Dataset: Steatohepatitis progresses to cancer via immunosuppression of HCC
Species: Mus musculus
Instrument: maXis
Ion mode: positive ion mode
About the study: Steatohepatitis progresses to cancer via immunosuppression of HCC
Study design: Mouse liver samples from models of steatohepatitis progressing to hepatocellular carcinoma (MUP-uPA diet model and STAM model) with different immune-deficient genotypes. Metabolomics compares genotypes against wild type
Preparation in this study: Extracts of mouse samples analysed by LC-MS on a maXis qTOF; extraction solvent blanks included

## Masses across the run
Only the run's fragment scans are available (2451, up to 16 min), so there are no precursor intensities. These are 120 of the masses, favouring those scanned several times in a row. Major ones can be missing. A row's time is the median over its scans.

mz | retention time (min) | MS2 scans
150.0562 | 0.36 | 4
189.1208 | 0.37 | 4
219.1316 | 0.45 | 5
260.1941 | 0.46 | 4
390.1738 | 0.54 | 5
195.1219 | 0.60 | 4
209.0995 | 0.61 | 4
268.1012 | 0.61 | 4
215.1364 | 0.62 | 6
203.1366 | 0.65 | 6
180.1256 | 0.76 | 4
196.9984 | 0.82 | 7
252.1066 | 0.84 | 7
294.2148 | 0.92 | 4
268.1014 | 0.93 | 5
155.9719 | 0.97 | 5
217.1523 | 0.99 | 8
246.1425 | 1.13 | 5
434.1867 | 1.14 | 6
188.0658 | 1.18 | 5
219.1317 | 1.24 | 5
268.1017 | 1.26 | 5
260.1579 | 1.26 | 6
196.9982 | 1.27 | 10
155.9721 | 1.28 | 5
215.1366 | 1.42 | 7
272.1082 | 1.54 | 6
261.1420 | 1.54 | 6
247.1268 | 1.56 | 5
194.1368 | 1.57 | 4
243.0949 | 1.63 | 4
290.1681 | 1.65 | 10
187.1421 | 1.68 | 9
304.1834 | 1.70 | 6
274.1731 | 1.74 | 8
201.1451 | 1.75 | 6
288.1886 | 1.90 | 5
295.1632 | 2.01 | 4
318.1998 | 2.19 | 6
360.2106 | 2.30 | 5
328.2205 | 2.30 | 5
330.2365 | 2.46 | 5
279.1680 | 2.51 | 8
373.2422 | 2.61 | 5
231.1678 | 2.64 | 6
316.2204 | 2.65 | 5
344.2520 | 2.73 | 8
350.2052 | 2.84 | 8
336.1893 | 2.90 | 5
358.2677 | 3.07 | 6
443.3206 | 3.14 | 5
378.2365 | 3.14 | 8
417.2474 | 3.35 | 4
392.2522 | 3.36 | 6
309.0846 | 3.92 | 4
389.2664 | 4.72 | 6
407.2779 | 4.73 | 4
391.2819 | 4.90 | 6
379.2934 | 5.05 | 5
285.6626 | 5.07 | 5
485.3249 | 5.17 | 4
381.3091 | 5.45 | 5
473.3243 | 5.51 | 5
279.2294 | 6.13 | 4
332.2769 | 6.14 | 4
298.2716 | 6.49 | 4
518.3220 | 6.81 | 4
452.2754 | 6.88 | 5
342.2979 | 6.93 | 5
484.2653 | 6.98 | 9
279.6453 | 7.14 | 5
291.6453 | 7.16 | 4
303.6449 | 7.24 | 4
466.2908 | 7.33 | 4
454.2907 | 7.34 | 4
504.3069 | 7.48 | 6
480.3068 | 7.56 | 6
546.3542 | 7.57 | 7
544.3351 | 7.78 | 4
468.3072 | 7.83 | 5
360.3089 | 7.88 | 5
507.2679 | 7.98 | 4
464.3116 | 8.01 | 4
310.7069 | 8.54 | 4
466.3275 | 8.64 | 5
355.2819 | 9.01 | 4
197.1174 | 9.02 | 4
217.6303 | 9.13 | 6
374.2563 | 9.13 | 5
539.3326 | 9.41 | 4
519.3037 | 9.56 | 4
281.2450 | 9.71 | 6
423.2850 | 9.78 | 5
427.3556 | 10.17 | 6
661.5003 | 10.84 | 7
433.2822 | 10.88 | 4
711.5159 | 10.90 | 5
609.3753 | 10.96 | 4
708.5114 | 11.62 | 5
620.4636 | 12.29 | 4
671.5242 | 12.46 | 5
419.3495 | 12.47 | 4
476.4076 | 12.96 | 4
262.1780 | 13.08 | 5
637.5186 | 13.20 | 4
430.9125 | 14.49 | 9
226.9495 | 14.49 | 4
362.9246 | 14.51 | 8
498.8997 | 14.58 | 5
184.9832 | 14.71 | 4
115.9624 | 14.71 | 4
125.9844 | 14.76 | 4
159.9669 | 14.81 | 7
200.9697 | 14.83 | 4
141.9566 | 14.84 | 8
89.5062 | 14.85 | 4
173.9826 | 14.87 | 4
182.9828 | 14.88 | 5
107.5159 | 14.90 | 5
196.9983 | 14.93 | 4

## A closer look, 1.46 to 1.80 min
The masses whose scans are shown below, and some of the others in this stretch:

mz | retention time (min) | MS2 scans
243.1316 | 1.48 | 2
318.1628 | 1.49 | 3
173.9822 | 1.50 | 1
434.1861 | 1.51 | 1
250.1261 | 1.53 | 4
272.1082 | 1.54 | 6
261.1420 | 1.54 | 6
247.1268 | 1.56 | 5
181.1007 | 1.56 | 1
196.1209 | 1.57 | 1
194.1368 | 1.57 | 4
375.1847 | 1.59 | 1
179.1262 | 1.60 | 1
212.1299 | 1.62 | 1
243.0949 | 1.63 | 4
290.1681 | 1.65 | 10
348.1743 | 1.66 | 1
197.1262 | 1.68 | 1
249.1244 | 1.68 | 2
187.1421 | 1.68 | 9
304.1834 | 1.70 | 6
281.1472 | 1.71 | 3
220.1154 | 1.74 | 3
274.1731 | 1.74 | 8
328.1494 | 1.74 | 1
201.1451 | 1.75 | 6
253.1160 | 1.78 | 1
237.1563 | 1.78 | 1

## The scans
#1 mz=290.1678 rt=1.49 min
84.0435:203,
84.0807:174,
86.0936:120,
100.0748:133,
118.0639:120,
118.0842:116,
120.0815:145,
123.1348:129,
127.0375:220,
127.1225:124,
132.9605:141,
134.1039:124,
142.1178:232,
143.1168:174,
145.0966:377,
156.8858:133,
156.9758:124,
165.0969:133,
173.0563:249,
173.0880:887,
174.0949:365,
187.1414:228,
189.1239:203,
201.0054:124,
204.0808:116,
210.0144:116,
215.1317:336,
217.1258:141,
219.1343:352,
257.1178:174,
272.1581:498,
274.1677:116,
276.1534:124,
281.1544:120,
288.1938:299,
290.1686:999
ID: Best ion formula, uncertain: C12H24N3O5+. This scan alone may not settle the call.

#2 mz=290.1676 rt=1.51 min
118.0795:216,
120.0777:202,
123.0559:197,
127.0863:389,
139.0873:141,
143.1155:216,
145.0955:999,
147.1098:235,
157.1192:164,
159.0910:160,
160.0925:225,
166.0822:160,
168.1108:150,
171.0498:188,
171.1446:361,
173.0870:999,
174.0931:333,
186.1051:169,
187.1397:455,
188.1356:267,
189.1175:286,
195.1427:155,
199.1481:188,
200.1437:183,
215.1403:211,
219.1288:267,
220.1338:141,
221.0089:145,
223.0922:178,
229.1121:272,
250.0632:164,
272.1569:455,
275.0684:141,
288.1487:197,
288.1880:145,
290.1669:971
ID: Losses from the precursor: H2O to 272.1569. Small ions: 145.0955 C6H13N2O2+.

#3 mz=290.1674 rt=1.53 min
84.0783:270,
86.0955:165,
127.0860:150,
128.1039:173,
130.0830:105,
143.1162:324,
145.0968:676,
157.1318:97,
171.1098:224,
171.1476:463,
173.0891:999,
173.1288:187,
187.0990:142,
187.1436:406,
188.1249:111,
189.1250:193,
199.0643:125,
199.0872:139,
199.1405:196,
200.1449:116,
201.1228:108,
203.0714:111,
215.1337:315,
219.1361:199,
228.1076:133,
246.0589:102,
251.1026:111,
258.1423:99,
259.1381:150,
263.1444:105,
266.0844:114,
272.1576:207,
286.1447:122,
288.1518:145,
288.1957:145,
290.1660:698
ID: Losses from the precursor: H2O to 272.1576, C2H5NO2 to 215.1337. Small ions: 86.0955 C5H12N+. Commonly read as 86.0955 (leucine or isoleucine immonium), though other structures fit.

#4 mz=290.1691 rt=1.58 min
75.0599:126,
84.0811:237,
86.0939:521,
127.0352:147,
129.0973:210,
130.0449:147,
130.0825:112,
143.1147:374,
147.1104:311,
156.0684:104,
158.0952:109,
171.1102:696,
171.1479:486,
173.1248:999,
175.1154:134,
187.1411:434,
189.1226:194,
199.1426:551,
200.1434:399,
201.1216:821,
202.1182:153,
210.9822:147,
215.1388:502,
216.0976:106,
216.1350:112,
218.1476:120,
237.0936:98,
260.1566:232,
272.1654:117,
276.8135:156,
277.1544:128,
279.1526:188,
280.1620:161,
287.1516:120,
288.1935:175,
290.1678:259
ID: Ion formula C12H24N3O5+; adduct and structure open. This scan alone may not settle the call.

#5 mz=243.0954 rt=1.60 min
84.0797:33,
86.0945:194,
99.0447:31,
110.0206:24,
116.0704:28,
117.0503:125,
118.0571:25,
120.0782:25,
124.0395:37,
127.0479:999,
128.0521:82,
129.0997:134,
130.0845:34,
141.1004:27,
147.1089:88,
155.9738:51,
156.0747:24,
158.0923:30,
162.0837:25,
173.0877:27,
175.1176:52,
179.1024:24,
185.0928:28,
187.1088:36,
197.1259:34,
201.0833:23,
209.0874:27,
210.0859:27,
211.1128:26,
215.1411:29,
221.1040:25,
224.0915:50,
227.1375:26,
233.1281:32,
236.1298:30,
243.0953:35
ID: Ion formula C10H15N2O5+; adduct and structure open. This scan alone may not settle the call.

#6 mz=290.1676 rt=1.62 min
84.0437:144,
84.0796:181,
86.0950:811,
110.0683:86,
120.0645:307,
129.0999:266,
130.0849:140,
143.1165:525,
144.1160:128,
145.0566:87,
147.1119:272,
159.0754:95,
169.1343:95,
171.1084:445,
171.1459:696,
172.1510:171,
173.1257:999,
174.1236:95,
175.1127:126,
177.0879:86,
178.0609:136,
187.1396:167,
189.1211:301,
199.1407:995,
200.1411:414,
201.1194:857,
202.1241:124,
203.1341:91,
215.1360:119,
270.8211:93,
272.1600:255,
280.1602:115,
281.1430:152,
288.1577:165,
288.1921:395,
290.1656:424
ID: Ion formula C12H24N3O5+; adduct and structure open. This scan alone may not settle the call.

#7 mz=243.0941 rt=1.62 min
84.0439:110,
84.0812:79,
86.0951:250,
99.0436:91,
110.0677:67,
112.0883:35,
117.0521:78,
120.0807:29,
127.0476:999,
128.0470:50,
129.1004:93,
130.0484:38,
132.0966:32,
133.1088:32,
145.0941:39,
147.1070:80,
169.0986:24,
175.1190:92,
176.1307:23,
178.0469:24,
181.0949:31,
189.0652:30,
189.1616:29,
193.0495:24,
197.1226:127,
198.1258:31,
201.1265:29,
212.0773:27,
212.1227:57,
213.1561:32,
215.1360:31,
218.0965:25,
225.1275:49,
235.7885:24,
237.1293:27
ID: Small ions: 86.0951 C5H12N+, 84.0812 C5H10N+. Commonly read as 86.0951 (leucine or isoleucine immonium), though other structures fit.

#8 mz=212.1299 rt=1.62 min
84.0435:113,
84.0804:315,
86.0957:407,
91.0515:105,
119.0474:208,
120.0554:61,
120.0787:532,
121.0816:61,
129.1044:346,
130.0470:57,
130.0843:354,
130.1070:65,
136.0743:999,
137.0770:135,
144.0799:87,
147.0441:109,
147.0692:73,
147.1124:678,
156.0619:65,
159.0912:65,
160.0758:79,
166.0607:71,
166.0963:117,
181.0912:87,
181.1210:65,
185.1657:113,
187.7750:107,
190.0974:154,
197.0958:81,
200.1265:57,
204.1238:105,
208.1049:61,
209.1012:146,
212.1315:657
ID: Small ions: 84.0804 C5H10N+. Commonly read as 84.0804 (lysine or pipecolate immonium), though other structures fit.

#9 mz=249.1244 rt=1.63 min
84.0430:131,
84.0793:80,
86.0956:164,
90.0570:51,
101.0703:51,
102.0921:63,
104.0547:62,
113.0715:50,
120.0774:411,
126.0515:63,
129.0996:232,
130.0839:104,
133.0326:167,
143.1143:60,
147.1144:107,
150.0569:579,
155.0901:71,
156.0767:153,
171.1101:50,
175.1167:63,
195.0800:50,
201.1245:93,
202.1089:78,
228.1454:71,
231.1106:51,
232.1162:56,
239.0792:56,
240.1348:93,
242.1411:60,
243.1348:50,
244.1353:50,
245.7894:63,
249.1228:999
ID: Small ions: 113.0715 C5H9N2O+, 101.0703 C4H9N2O+, 86.0956 C5H12N+, 84.0793 C5H10N+. Commonly read as 86.0956 (leucine or isoleucine immonium), though other structures fit.

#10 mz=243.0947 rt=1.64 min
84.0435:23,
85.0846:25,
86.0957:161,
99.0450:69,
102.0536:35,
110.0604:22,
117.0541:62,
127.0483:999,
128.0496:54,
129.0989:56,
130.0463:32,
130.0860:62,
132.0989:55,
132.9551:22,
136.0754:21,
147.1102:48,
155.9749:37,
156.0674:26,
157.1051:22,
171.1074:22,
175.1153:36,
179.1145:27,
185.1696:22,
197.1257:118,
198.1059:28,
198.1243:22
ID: [M+H]+ of C10H14N2O5; a weak lead is Thymidine, Cc1cn(C2CC(O)C(CO)O2)c(=O)[nH]c1=O or something close to it. Estimated probability 0.53. Likely class: Pyrimidine nucleosides.
Ranked candidates for C10H14N2O5 [M+H]+:
  Thymidine, Cc1cn(C2CC(O)C(CO)O2)c(=O)[nH]c1=O, p=35%
  Cc1cn(C2OCC(O)C2CO)c(=O)nc1O, p=4%
  none of these, p=61%
Annotated peaks:
  130.0860 C6H12NO2+ (loss of C4H3NO3)
  127.0483 C5H7N2O2+ (loss of C5H8O3)
  117.0541 C5H9O3+ (loss of C5H6N2O2)
  99.0450 C5H7O2+ (loss of C5H8N2O3)
  86.0957 C5H12N+ (loss of C5H3NO5)

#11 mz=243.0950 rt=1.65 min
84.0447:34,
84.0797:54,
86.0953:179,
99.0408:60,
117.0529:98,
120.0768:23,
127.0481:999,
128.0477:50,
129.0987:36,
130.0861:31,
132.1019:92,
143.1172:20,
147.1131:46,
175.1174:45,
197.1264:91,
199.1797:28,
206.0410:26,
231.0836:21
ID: Ion formula C10H15N2O5+; adduct and structure open. This scan alone may not settle the call.

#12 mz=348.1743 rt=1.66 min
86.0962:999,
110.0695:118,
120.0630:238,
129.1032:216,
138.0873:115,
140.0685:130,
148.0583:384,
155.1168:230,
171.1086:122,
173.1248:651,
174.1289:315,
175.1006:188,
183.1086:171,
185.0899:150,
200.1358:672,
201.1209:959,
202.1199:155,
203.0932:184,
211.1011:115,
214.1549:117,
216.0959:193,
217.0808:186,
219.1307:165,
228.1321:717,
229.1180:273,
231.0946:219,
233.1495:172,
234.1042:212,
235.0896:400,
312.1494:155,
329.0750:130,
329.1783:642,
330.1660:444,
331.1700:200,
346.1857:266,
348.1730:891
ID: Ion formula C14H26N3O7+; adduct and structure open. This scan alone may not settle the call.

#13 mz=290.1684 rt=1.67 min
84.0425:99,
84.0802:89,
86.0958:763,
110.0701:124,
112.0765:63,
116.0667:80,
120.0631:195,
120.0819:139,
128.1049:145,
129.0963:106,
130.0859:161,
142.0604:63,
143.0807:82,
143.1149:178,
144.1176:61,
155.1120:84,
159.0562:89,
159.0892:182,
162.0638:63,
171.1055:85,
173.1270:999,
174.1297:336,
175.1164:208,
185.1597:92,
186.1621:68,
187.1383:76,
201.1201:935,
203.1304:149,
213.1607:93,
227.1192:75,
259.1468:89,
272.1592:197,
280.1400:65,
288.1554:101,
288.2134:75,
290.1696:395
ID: Ion C12H24N3O5+, likely [M+H]+ of C12H23N3O5; structure open. This scan alone may not settle the call. Estimated probability 0.74.
Ranked candidates for C12H23N3O5 [M+H]+:
  Ser-Ala-Ile, CCC(C)C(NC(=O)C(C)NC(=O)C(N)CO)C(=O)O, p=15%
  Leu-Gly-Thr, CC(C)CC(N)C(=O)NCC(=O)NC(C(=O)O)C(C)O, p=6%
  Gly-Ile-Thr, CCC(C)C(NC(=O)CN)C(=O)NC(C(=O)O)C(C)O, p=4%
  Ala-Ser-Ile, CCC(C)C(NC(=O)C(CO)NC(=O)C(C)N)C(=O)O, p=3%
  none of these, p=72%
Annotated peaks:
  290.1696 precursor
  272.1592 C12H22N3O4+ (loss of H2O)
  213.1607 C11H21N2O2+ (loss of CH3NO3)
  173.1270 C8H17N2O2+ (loss of C4H7NO3)
  159.0562 C9H7N2O+
  143.0807 C6H11N2O2+ (loss of C6H13NO3)
  142.0604 C5H8N3O2+ (loss of C7H16O3)
  130.0859 C6H12NO2+ (loss of C6H12N2O3)
  120.0819 C8H10N+
  112.0765 C6H10NO+ (loss of C6H14N2O4)
  110.0701 C5H8N3+ (loss of C7H16O5)
  86.0958 C5H12N+
  84.0802 C5H10N+

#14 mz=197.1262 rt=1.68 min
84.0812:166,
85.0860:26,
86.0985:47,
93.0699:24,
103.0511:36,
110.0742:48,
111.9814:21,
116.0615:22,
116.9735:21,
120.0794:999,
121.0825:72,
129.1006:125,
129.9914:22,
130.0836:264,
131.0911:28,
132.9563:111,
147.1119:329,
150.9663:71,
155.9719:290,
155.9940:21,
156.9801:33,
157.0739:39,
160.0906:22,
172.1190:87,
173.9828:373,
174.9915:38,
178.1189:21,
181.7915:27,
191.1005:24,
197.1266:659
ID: Best ion formula, uncertain: C10H17N2O2+. This scan alone may not settle the call. Estimated probability 0.89.
Annotated peaks:
  197.1266 precursor
  147.1119 C6H15N2O2+ (loss of C4H2)
  129.1006 C6H13N2O+ (loss of C4H4O)
  120.0794 C8H10N+ (loss of C2H7NO2)
  84.0812 C5H10N+ (loss of C5H7NO2)

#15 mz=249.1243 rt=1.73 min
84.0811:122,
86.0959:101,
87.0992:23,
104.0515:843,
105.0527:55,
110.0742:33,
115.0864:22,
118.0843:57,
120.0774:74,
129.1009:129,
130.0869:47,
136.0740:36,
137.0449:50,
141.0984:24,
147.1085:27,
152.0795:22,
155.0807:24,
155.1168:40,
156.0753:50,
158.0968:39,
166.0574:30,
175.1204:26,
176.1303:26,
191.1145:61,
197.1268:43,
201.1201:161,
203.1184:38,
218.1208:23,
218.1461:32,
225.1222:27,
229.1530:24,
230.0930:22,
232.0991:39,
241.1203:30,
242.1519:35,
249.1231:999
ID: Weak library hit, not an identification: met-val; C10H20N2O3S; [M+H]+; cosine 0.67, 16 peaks. Losses from the precursor: CH4S to 201.1201. Small ions: 86.0959 C5H12N+, 84.0811 C5H10N+.

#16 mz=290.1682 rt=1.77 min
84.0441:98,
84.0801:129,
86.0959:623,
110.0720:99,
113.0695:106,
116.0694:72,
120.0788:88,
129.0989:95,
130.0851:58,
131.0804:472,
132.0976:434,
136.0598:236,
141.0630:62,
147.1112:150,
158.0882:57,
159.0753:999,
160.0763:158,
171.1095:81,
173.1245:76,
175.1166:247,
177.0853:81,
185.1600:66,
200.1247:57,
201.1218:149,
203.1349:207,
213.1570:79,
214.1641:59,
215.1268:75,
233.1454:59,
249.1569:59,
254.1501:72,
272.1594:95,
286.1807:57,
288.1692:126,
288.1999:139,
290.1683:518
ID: Ion C12H24N3O5+, likely [M+H]+ of C12H23N3O5; structure open. Estimated probability 0.95.
Annotated peaks:
  290.1683 precursor
  272.1594 C12H22N3O4+ (loss of H2O)
  254.1501 C12H20N3O3+ (loss of 2 H2O)
  215.1268 C11H19O4+ (loss of CH5N3O)
  201.1218 C9H17N2O3+ (loss of C3H7NO2)
  177.0853 C6H13N2O4+ (loss of C6H11NO)
  159.0753 C6H11N2O3+ (loss of C6H13NO2)
  147.1112 C6H15N2O2+ (loss of C6H9NO3)
  136.0598 C4H10NO4+ (loss of C8H14N2O)
  131.0804 C5H11N2O2+ (loss of C7H13NO3)
  130.0851 C6H12NO2+ (loss of C6H12N2O3)
  116.0694 C5H10NO2+ (loss of C7H14N2O3)
  113.0695 C5H9N2O+ (loss of C7H15NO4)
  110.0720 C5H8N3+ (loss of C7H16O5)
  86.0959 C5H12N+
  84.0801 C5H10N+
  84.0441 C4H6NO+

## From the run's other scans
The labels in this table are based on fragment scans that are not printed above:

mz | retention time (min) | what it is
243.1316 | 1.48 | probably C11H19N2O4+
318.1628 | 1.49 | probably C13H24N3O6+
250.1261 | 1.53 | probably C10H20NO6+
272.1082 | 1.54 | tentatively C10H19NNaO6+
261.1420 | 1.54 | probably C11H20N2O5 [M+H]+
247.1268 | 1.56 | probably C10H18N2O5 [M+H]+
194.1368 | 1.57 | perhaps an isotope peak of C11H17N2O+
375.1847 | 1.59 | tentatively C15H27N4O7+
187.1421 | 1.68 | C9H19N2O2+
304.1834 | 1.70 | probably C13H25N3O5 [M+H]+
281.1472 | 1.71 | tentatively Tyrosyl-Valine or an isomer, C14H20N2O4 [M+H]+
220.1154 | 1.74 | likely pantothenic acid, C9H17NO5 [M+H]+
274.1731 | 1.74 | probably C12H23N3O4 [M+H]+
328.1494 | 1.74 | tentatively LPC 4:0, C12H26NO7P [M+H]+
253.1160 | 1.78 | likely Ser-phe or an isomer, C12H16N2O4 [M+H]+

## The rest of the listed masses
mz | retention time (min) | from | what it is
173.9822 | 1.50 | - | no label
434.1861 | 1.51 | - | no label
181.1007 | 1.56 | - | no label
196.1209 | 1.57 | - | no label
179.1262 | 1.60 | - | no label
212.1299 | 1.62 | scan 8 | no label
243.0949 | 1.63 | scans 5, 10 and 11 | tentatively Thymidine or an isomer, C10H14N2O5 [M+H]+
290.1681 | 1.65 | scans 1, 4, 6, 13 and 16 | probably C12H23N3O5 [M+H]+
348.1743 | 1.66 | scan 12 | probably C14H26N3O7+
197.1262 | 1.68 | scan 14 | tentatively C10H17N2O2+
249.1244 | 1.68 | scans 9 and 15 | no label
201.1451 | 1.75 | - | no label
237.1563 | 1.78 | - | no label